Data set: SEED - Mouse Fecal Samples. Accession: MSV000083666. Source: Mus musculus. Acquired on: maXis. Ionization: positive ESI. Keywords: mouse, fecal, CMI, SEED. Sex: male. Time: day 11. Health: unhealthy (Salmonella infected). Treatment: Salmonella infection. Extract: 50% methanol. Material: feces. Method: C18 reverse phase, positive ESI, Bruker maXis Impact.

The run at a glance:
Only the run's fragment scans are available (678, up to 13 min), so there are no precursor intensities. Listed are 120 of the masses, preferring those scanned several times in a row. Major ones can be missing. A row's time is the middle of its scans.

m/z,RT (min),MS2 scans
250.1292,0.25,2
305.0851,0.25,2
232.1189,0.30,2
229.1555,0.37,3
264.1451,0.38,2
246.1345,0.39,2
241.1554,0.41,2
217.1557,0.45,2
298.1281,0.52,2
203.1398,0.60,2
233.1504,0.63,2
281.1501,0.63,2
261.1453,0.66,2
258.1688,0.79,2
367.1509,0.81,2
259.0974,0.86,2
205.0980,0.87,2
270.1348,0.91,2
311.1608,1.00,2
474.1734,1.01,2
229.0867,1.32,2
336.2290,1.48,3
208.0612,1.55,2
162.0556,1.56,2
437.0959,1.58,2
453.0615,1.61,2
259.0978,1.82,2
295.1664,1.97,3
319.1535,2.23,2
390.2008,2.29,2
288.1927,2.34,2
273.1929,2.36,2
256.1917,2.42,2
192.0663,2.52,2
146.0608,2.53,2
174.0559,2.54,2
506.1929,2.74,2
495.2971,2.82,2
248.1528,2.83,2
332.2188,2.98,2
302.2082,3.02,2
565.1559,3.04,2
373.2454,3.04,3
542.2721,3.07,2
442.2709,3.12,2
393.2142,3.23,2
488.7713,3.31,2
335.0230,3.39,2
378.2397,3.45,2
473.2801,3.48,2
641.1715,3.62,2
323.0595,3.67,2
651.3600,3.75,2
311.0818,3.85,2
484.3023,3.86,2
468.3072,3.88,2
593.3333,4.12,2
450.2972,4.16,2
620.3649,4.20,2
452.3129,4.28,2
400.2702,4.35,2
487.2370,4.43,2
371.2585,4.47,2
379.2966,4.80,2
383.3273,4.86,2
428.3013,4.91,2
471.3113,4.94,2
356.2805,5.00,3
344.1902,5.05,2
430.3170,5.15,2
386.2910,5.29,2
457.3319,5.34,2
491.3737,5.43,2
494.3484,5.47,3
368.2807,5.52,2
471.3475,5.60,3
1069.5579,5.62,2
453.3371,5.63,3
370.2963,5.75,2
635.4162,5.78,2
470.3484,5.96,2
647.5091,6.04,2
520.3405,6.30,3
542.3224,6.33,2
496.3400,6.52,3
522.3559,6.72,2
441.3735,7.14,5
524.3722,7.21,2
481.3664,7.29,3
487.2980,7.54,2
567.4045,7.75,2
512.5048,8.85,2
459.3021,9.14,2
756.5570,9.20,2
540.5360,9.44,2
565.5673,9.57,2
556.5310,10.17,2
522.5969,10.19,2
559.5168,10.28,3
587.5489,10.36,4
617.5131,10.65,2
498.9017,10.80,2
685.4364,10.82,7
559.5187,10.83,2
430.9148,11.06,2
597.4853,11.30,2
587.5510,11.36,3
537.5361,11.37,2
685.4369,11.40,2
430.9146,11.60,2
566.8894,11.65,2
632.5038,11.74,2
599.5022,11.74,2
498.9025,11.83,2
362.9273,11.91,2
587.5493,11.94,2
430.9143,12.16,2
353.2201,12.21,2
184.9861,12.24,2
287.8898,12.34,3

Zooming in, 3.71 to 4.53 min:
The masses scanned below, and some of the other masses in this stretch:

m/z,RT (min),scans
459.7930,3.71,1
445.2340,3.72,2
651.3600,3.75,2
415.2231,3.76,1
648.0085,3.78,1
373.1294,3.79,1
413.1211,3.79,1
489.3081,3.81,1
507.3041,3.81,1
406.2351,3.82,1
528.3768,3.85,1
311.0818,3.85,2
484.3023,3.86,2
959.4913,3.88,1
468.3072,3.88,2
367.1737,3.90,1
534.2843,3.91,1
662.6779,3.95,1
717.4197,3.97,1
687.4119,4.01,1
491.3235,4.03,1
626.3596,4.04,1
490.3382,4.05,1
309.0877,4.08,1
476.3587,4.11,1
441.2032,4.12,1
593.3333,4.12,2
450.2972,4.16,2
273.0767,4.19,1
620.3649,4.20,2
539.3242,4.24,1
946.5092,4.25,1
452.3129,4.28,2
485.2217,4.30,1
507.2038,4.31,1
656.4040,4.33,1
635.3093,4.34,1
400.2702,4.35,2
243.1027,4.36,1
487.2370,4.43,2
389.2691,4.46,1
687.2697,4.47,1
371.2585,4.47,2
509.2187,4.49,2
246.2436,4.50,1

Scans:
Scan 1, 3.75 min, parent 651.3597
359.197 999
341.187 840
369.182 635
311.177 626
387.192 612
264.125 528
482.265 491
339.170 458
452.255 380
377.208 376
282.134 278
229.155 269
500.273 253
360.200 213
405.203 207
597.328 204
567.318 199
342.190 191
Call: C32H51N4O10+; most likely C32H50N4O10 as [M+H]+. No structure assigned. Confidence 0.94. Class: Carboxylic acids and derivatives.
Assigned peaks:
m/z 229.155 C11H21N2O3+
m/z 264.125 C14H18NO4+
m/z 282.134 C14H20NO5+
m/z 311.177 C19H23N2O2+
m/z 339.170 C20H23N2O3+
m/z 341.187 C20H25N2O3+
m/z 359.197 C20H27N2O4+
m/z 369.182 C21H25N2O4+
m/z 377.208 C20H29N2O5+
m/z 387.192 C21H27N2O5+
m/z 405.203 C21H29N2O6+
m/z 452.255 C23H36N2O7+•
m/z 482.265 C24H38N2O8+•
m/z 500.273 C24H40N2O9+•
m/z 597.328 C29H47N3O10+•
Ranked candidates for C32H50N4O10 [M+H]+:
CC(C)CC(NC(=O)C(Cc1ccccc1)NCC(=O)C(O)C(O)C(O)CO)C(=O)NC(CC(C)C)C(=O)N1CCCC1C(=O)O (in silico): 18%
none of these: 82%

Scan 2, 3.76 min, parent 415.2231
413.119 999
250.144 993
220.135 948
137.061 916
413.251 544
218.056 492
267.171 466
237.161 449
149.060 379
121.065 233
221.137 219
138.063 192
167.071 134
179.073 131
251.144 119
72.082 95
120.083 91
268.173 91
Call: C23H31N2O5+; most likely C23H30N2O5 as [M+H]+. No structure assigned. Confidence 0.94. Class: Phenols.
Assigned peaks:
m/z 72.082 C4H10N+
m/z 121.065 C8H9O+
m/z 137.061 C8H9O2+
m/z 149.060 C9H9O2+
m/z 167.071 C9H11O3+
m/z 179.073 C13H9N+•
m/z 220.135 C13H18NO2+ loss of C10H13NO3
m/z 237.161 C13H21N2O2+ loss of C10H10O3
m/z 250.144 C14H20NO3+ loss of C9H11NO2
m/z 251.144 C18H19O+ loss of C5H12N2O4
m/z 267.171 C14H23N2O3+ loss of C9H8O2
Ranked candidates for C23H30N2O5 [M+H]+:
COc1cc(CCC(=O)NCCCCNC(=O)CCc2ccc(O)cc2)ccc1O (in silico): 19%
none of these: 81%

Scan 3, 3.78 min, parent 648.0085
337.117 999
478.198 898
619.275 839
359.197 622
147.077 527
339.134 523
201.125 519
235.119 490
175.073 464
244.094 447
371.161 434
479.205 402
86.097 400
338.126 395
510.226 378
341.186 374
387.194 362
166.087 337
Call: Small ions: 147.077 C5H11N2O3+, 86.097 C5H12N+. Possible markers: 86.097 (leucine or isoleucine immonium).

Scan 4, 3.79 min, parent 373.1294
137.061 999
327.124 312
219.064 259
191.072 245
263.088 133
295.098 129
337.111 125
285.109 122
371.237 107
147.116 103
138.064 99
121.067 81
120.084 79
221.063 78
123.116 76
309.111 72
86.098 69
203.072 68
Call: Tentative composition C20H21O7+. Confidence 0.86.
Assigned peaks:
m/z 137.061 C8H9O2+
m/z 191.072 C11H11O3+ loss of C9H10O4
m/z 203.072 C12H11O3+ loss of C8H10O4
m/z 295.098 C18H15O4+ loss of C2H6O3
m/z 327.124 C19H19O5+ loss of CH2O2

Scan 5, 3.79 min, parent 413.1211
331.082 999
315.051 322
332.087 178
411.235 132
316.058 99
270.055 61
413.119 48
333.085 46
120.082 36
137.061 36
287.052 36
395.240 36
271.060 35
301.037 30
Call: Tentative composition C20H22NaO8+. Another ion of the same compound would help confirm this. Confidence 0.68.
Assigned peaks:
m/z 315.051 C16H11O7+
m/z 413.119 C20H22NaO8+ precursor

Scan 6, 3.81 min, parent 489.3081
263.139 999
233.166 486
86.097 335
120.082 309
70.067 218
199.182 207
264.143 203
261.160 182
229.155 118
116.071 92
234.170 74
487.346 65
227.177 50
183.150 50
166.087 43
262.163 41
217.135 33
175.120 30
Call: C26H41N4O5+; most likely C26H40N4O5 as [M+H]+. No structure assigned. Confidence 0.92.
Assigned peaks:
m/z 86.097 C5H12N+
m/z 116.071 C5H10NO2+
m/z 120.082 C8H10N+
m/z 166.087 C9H12NO2+
m/z 183.150 C10H19N2O+
m/z 199.182 C11H23N2O+
m/z 227.177 C12H23N2O2+
m/z 229.155 C11H21N2O3+
m/z 233.166 C14H21N2O+
m/z 261.160 C15H21N2O2+
m/z 263.139 C14H19N2O3+

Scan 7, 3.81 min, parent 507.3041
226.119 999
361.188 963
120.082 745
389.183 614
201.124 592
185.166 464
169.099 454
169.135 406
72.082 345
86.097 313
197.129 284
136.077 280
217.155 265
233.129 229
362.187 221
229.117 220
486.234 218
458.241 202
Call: Small ions: 169.135 C9H17N2O+, 136.077 C8H10NO+, 120.082 C8H10N+, 86.097 C5H12N+. Possible markers: 136.077 (tyrosine immonium), 120.082 (phenylalanine immonium), 86.097 (leucine or isoleucine immonium). Candidate ion formulas, none certain: C22H43N4O9+, score 0.08.

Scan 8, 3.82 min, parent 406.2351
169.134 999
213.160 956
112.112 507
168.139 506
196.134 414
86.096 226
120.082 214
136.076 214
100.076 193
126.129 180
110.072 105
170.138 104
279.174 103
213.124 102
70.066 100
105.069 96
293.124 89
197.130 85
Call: Tentative composition C21H32N3O5+. Confidence 0.71.
Assigned peaks:
m/z 70.066 C4H8N+
m/z 86.096 C5H12N+
m/z 100.076 C5H10NO+
m/z 110.072 C5H8N3+
m/z 112.112 C7H14N+
m/z 120.082 C8H10N+
m/z 126.129 C8H16N+
m/z 136.076 C8H10NO+
m/z 168.139 C10H18NO+
m/z 169.134 C9H17N2O+
m/z 196.134 C11H18NO2+
m/z 197.130 C10H17N2O2+
m/z 213.124 C10H17N2O3+ loss of C11H15NO2
m/z 213.160 C11H21N2O2+ loss of C10H11NO3
m/z 279.174 C18H21N3+•

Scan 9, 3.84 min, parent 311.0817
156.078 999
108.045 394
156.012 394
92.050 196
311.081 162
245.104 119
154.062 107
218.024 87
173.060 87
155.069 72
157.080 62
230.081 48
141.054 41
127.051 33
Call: [M+H]+ of C12H14N4O4S, probably Sulfadimethoxine, COc1cc(NS(=O)(=O)c2ccc(N)cc2)nc(OC)n1. Confidence 0.79. Class: Benzene and substituted derivatives.
Assigned peaks:
m/z 92.050 C6H6N+ (*c1ccc(N)cc1)
m/z 108.045 C6H6NO+
m/z 154.062 C6H8N3O2+ (*Nc1cc(OC)nc(OC)n1)
m/z 156.012 C6H6NO2S+ (*S(=O)(=O)c1ccc(N)cc1)
m/z 156.078 C6H10N3O2+ (*Nc1cc(OC)nc(OC)n1)
m/z 218.024 C6H8N3O4S+ (*S(=O)(=O)Nc1cc(OC)nc(OC)n1)
m/z 245.104 C12H13N4O2+ loss of H2O2S
m/z 311.081 C12H15N4O4S+ precursor
Ranked candidates for C12H14N4O4S [M+H]+:
Sulfadimethoxine, COc1cc(NS(=O)(=O)c2ccc(N)cc2)nc(OC)n1: 79%
sulphamoprine, COc1cc(OC)nc(NS(=O)(=O)c2ccc(N)cc2)n1: 9%
Sulfadoxine, COc1ncnc(NS(=O)(=O)c2ccc(N)cc2)c1OC: 5%
none of these: 7%

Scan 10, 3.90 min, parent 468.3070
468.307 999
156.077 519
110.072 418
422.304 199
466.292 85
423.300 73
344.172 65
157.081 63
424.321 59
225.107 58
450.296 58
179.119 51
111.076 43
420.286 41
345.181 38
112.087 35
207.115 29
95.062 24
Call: Tentative composition C24H42N3O6+. Confidence 0.64.
Assigned peaks:
m/z 110.072 C5H8N3+
m/z 112.087 C5H10N3+
m/z 156.077 C6H10N3O2+
m/z 179.119 C10H15N2O+
m/z 420.286 C23H38N3O4+ loss of CH4O2
m/z 422.304 C23H40N3O4+ loss of CH2O2
m/z 424.321 C23H42N3O4+ loss of CO2
m/z 468.307 C24H42N3O6+ precursor

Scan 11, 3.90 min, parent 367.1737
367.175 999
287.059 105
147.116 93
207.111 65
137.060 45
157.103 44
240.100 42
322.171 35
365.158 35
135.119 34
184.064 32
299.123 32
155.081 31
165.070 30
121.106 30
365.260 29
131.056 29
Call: Ion formula C17H28NaO7+; adduct and structure open. Another ion of the same compound would help confirm this.

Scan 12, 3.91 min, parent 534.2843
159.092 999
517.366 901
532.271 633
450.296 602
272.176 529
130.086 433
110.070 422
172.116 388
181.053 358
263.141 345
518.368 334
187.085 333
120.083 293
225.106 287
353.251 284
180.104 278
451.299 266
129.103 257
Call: Small ions: 159.092 C10H11N2+, 129.103 C6H13N2O+. Possible markers: 159.092 (tryptophan immonium).

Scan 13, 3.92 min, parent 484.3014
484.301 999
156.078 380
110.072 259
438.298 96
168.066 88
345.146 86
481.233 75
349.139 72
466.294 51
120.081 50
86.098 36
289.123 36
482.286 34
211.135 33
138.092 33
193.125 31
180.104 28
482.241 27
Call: C24H42N3O7+; most likely C24H41N3O7 as [M+H]+. No structure assigned. Confidence 0.74. Class: Carboxylic acids and derivatives. A better scan would help confirm this.
Assigned peaks:
m/z 110.072 C5H8N3+
m/z 120.081 C8H10N+
m/z 138.092 C8H12NO+
m/z 156.078 C6H10N3O2+
m/z 168.066 C8H10NO3+
m/z 438.298 C23H40N3O5+ loss of CH2O2
m/z 466.294 C24H40N3O6+ loss of H2O
m/z 484.301 C24H42N3O7+ precursor

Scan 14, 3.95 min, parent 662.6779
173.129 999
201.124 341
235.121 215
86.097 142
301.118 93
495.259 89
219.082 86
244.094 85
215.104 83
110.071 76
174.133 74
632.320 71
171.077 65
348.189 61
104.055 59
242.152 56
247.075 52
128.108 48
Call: Small ions: 171.077 C7H11N2O3+, 110.071 C5H8N3+, 86.097 C5H12N+.

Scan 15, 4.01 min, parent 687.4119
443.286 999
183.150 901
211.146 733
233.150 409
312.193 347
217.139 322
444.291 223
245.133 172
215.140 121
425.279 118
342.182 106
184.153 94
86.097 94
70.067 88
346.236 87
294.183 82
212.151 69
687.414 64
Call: C32H59N6O8S+; most likely C32H58N6O8S as [M+H]+. No structure assigned. Confidence 0.87.
Assigned peaks:
m/z 86.097 C5H12N+
m/z 183.150 C10H19N2O+
m/z 211.146 C11H19N2O2+
m/z 215.140 C10H19N2O3+
m/z 217.139 C10H21N2OS+
m/z 233.150 C10H21N2O4+
m/z 294.183 C15H24N3O3+
m/z 312.193 C15H26N3O4+
m/z 346.236 C16H32N3O5+
m/z 687.414 C32H59N6O8S+ precursor

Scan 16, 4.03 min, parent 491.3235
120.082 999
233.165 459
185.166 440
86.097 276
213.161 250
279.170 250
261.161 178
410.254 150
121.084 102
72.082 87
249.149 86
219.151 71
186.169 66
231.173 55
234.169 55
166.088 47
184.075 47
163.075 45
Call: Tentatively CC(C)CC(N)C(=O)NC(CC(C)C)C(=O)NC(C(=O)NC(Cc1ccccc1)C(=O)O)C(C)C or a related isomer (C26H42N4O5, [M+H]+). Confidence 0.52. Class: Polypeptides.
Assigned peaks:
m/z 86.097 C5H12N+
m/z 120.082 C8H10N+
m/z 166.088 C9H12NO2+
m/z 185.166 C10H21N2O+
m/z 213.161 C11H21N2O2+
m/z 219.151 C13H19N2O+
m/z 231.173 C11H23N2O3+
m/z 233.165 C14H21N2O+
m/z 261.161 C15H21N2O2+
m/z 279.170 C15H23N2O3+
m/z 410.254 C20H34N4O5+•

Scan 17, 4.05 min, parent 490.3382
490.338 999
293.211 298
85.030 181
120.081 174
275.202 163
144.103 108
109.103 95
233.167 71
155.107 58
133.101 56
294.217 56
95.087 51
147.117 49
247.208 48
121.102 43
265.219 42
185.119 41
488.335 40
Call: Small ions: 147.117 C11H15+, 144.103 C7H14NO2+, 133.101 C10H13+, 121.102 C9H13+, 120.081 C8H10N+, 109.103 C8H13+, 95.087 C7H11+. Possible markers: 120.081 (phenylalanine immonium).

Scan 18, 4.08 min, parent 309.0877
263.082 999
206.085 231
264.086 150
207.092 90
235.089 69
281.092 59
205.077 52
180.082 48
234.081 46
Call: [M+H]+ of C17H12N2O4, probably Flazin, O=C(O)c1cc2c([nH]c3ccccc32)c(-c2ccc(CO)o2)n1. Confidence 0.81. Class: Harmala alkaloids.
Assigned peaks:
m/z 180.082 C13H10N+ loss of C4H3NO4
m/z 205.077 C14H9N2+ loss of C3H4O4
m/z 206.085 C14H10N2+•
m/z 207.092 C14H11N2+ loss of C3H2O4
m/z 235.089 C15H11N2O+ loss of C2H2O3
m/z 263.082 C16H11N2O2+ loss of CH2O2
Ranked candidates for C17H12N2O4 [M+H]+:
Flazin, O=C(O)c1cc2c([nH]c3ccccc32)c(-c2ccc(CO)o2)n1: 81%
none of these: 19%

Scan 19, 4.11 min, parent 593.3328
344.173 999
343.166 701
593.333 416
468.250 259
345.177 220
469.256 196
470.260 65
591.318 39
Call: C33H45N4O6+; most likely C33H44N4O6 as [M+H]+. No structure assigned. Confidence 0.88. Class: Tetrapyrroles and derivatives.
Assigned peaks:
m/z 343.166 C19H23N2O4+
m/z 344.173 C19H24N2O4+•
m/z 468.250 C26H34N3O5+ loss of C7H11NO
m/z 593.333 C33H45N4O6+ precursor
Ranked candidates for C33H44N4O6 [M+H]+:
CCC1=C(C)C(=O)NC1CC1=NC(=Cc2[nH]c(CC3NC(=O)C(CC)C3C)c(C)c2CCC(=O)O)C(CCC(=O)O)=C1C (in silico): 12%
CCC=C(C)C(Cc1[nH]c(C=C2N=C(CC3NC(=O)C(C)=C3CC)C(C)=C2CCC(=O)O)c(CCC(=O)O)c1C)NC=O: 4%
none of these: 84%

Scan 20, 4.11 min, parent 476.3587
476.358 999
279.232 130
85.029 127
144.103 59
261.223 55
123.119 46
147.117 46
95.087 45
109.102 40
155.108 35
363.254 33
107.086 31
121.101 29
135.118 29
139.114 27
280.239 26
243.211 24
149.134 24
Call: Tentative composition C25H50NO7+. Confidence 0.88. Class: Fatty Acyls. A better scan would help confirm this.
Assigned peaks:
m/z 85.029 C4H5O2+
m/z 107.086 C8H11+
m/z 109.102 C8H13+
m/z 135.118 C10H15+
m/z 144.103 C7H14NO2+
m/z 147.117 C11H15+
m/z 149.134 C11H17+
m/z 155.108 C9H15O2+
m/z 243.211 C18H27+
m/z 261.223 C18H29O+
m/z 363.254 C22H35O4+

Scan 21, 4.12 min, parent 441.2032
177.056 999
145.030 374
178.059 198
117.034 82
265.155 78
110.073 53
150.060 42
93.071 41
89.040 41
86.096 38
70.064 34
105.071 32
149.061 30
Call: [M+H]+ of C24H28N2O6, probably Diferuloyl putrescine, COc1cc(C=CC(=O)NCCCCNC(=O)C=Cc2ccc(O)c(OC)c2)ccc1O. Confidence 0.81. Class: Cinnamic acids and derivatives.
Assigned peaks:
m/z 89.040 C7H5+
m/z 93.071 C7H9+
m/z 117.034 C8H5O+
m/z 145.030 C9H5O2+
m/z 177.056 C10H9O3+ feruloyl acylium
m/z 265.155 C14H21N2O3+ (*NCCCCNC(=O)C=Cc1ccc(O)c(OC)c1)
Ranked candidates for C24H28N2O6 [M+H]+:
Diferuloyl putrescine, COc1cc(C=CC(=O)NCCCCNC(=O)C=Cc2ccc(O)c(OC)c2)ccc1O: 81%
none of these: 19%

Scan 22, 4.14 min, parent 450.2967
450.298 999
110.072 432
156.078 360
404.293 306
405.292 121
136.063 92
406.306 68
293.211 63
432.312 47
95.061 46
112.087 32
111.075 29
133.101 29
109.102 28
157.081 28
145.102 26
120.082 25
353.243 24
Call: C24H40N3O5+; most likely C24H39N3O5 as [M+H]+. No structure assigned. Confidence 0.77. Class: Carboxylic acids and derivatives.
Assigned peaks:
m/z 95.061 C5H7N2+
m/z 109.102 C8H13+
m/z 110.072 C5H8N3+
m/z 112.087 C5H10N3+
m/z 120.082 C8H10N+
m/z 133.101 C10H13+
m/z 145.102 C11H13+
m/z 156.078 C6H10N3O2+
m/z 404.293 C23H38N3O3+ loss of CH2O2
m/z 406.306 C23H40N3O3+ loss of CO2
m/z 450.298 C24H40N3O5+ precursor

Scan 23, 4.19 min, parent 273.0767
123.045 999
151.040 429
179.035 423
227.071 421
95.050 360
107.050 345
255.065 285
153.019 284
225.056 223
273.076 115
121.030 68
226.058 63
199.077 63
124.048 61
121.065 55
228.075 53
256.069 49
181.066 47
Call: Tentatively BIDD:ER0071, O=C1c2c(O)cc(O)cc2OCC1c1ccc(O)cc1 (C15H12O5, [M+H]+). Confidence 0.52. Class: Isoflavonoids.
Assigned peaks:
m/z 95.050 C6H7O+ loss of C9H6O4
m/z 107.050 C7H7O+ loss of C8H6O4
m/z 121.030 C7H5O2+ loss of C8H8O3
m/z 121.065 C8H9O+ loss of C7H4O4
m/z 123.045 C7H7O2+ loss of C8H6O3
m/z 151.040 C8H7O3+ loss of C7H6O2
m/z 153.019 C7H5O4+ loss of C8H8O
m/z 179.035 C9H7O4+ loss of C6H6O
m/z 181.066 C13H9O+ loss of C2H4O4
m/z 199.077 C13H11O2+ loss of C2H2O3
m/z 225.056 C14H9O3+ loss of CH4O2
m/z 227.071 C14H11O3+ loss of CH2O2
m/z 255.065 C15H11O4+ loss of H2O
m/z 273.076 C15H13O5+ precursor
Ranked candidates for C15H12O5 [M+H]+:
BIDD:ER0071, O=C1c2c(O)cc(O)cc2OCC1c1ccc(O)cc1: 52%
6-Hydroxydihydrodaidzein, O=C1c2cc(O)c(O)cc2OCC1c1ccc(O)cc1: 18%
8-Hydroxydihydrodaidzein, O=C1c2ccc(O)c(O)c2OCC1c1ccc(O)cc1: 5%
7,8-dihydroxy-3-(4-hydroxyphenyl)-3,4-dihydrochromen-2-one, O=C1Oc2c(ccc(O)c2O)CC1c1ccc(O)cc1: 4%
none of these: 21%

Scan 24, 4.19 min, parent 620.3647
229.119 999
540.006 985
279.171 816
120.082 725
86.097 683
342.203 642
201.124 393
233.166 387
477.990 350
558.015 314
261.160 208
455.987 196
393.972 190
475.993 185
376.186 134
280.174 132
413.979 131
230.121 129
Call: C31H50N5O8+; most likely C31H49N5O8 as [M+H]+. No structure assigned. Confidence 0.92.
Assigned peaks:
m/z 86.097 C5H12N+
m/z 120.082 C8H10N+
m/z 201.124 C9H17N2O3+
m/z 229.119 C10H17N2O4+
m/z 233.166 C14H21N2O+
m/z 261.160 C15H21N2O2+
m/z 279.171 C15H23N2O3+
m/z 342.203 C16H28N3O5+
m/z 376.186 C14H26N5O7+

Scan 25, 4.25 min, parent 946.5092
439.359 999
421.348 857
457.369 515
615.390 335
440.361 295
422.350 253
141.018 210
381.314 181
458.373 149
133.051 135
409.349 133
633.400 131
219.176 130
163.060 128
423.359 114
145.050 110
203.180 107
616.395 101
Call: No confident match or formula.

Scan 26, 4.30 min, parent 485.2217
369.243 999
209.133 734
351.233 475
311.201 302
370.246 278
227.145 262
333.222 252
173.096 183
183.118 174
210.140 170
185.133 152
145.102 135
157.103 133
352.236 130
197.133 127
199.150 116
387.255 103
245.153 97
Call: C24H37O8S+; most likely C24H36O8S as [M+H]+. No structure assigned. Confidence 0.74. Class: Steroids and steroid derivatives.
Assigned peaks:
m/z 145.102 C11H13+
m/z 157.103 C12H13+
m/z 173.096 C12H13O+
m/z 183.118 C14H15+
m/z 185.133 C14H17+
m/z 197.133 C15H17+
m/z 199.150 C15H19+
m/z 209.133 C16H17+
m/z 227.145 C16H19O+
m/z 245.153 C16H21O2+
m/z 311.201 C21H27O2+
m/z 387.255 C24H35O4+ loss of H2O4S

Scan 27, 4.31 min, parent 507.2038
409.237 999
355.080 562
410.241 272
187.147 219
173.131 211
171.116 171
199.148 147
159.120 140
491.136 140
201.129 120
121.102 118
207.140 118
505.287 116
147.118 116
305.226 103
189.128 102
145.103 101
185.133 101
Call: Comes out with scan 26, and the two masses fit one molecule, C24H36O8S, as [M+H]+ there and [M+Na]+ here. So this ion is probably C24H36NaO8S+.
Assigned peaks:
m/z 121.102 C9H13+
m/z 147.118 C11H15+
m/z 159.120 C9H19S+
m/z 185.133 C14H17+
m/z 189.128 C13H17O+
m/z 199.148 C15H19+
m/z 201.129 C14H17O+
m/z 207.140 C13H19O2+
m/z 409.237 C24H34NaO4+ loss of H2O4S

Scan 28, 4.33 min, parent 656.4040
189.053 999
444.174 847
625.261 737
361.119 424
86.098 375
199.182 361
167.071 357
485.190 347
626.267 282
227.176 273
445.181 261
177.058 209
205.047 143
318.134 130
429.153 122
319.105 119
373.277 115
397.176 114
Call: Unassigned.

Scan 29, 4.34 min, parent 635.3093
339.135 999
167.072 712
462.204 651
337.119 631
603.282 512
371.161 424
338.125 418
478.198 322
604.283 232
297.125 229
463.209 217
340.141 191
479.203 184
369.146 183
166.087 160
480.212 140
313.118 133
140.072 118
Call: C34H43N4O8+; most likely C34H42N4O8 as [M+H]+. No structure assigned. Confidence 0.95. Class: Tetrapyrroles and derivatives.
Assigned peaks:
m/z 140.072 C7H10NO2+
m/z 166.087 C9H12NO2+
m/z 167.072 C9H11O3+
m/z 297.125 C17H17N2O3+
m/z 337.119 C19H17N2O4+
m/z 338.125 C16H20NO7+
m/z 339.135 C19H19N2O4+
m/z 369.146 C20H21N2O5+
m/z 371.161 C20H23N2O5+
m/z 462.204 C26H28N3O5+ loss of C8H15NO3
m/z 478.198 C26H28N3O6+ loss of C8H15NO2
m/z 603.282 C33H39N4O7+ loss of CH4O
Ranked candidates for C34H42N4O8 [M+H]+:
CCC1=C(C)C(Cc2[nH]c(C3c4[nH]c(CC5NC(=O)C(C)=C5CCO)c(C)c4C(=O)C3C(=O)OC)c(CCC(=O)O)c2C)NC1=O (in silico): 21%
none of these: 79%

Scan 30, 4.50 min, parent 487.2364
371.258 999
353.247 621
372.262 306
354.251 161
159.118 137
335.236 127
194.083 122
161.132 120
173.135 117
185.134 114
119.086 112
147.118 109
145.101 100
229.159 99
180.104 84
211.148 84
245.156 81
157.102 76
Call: Tentative composition C24H39O8S+. A better scan would help confirm this.

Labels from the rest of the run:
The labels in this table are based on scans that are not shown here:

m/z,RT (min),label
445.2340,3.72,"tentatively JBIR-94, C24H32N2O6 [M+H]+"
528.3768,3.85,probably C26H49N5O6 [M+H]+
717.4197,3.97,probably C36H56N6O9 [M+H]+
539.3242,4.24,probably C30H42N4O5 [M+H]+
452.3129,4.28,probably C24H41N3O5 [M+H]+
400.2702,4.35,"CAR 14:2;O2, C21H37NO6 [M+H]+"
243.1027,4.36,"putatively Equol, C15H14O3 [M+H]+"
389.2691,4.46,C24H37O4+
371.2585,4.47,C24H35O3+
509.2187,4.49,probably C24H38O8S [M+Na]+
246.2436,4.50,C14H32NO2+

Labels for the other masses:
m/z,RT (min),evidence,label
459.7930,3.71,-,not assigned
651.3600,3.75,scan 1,probably C32H50N4O10 [M+H]+
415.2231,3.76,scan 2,probably C23H30N2O5 [M+H]+
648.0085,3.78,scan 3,not assigned
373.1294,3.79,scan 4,tentatively C20H21O7+
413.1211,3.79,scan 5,tentatively C20H22NaO8+
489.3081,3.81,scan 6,probably C26H40N4O5 [M+H]+
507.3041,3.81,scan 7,not assigned
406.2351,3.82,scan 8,tentatively C21H32N3O5+
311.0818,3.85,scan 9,"likely Sulfadimethoxine, C12H14N4O4S [M+H]+, often an added standard"
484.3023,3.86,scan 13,probably C24H41N3O7 [M+H]+
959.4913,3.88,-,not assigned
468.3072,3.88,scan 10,tentatively C24H42N3O6+
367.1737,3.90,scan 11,probably C17H28NaO7+
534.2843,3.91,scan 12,not assigned
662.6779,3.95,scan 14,not assigned
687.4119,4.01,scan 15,probably C32H58N6O8S [M+H]+
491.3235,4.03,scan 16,"tentatively CC(C)CC(N)C(=O)NC(CC(C)C)C(=O)NC(C(=O)NC(Cc1ccccc1)C(=O)O)C(C)C or an isomer, C26H42N4O5 [M+H]+"
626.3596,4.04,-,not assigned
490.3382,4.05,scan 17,not assigned
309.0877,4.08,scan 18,"likely Flazin, C17H12N2O4 [M+H]+"
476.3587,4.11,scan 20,tentatively C25H50NO7+
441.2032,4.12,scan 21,"likely Diferuloyl putrescine, C24H28N2O6 [M+H]+"
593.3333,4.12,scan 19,probably C33H44N4O6 [M+H]+
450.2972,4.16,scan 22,probably C24H39N3O5 [M+H]+
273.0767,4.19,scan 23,"tentatively BIDD:ER0071, C15H12O5 [M+H]+"
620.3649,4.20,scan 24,probably C31H49N5O8 [M+H]+
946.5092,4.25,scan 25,not assigned
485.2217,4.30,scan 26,probably C24H36O8S [M+H]+
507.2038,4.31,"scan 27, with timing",probably [M+Na]+ of the molecule that gives 485.2217 (C24H36O8S)
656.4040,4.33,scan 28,not assigned
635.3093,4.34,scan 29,probably C34H42N4O8 [M+H]+
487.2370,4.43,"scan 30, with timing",probably [M+H]+ of the molecule that gives 509.2187 (C24H38O8S)
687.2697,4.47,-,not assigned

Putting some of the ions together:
- At 4.30 min, 2 masses probably come from one molecule, C24H36O8S: 485.2217 [M+H]+ and 507.2038 [M+Na]+.
- At 4.49 min, 2 masses probably come from one molecule, C24H38O8S: 509.2187 [M+Na]+ and 487.2370 [M+H]+.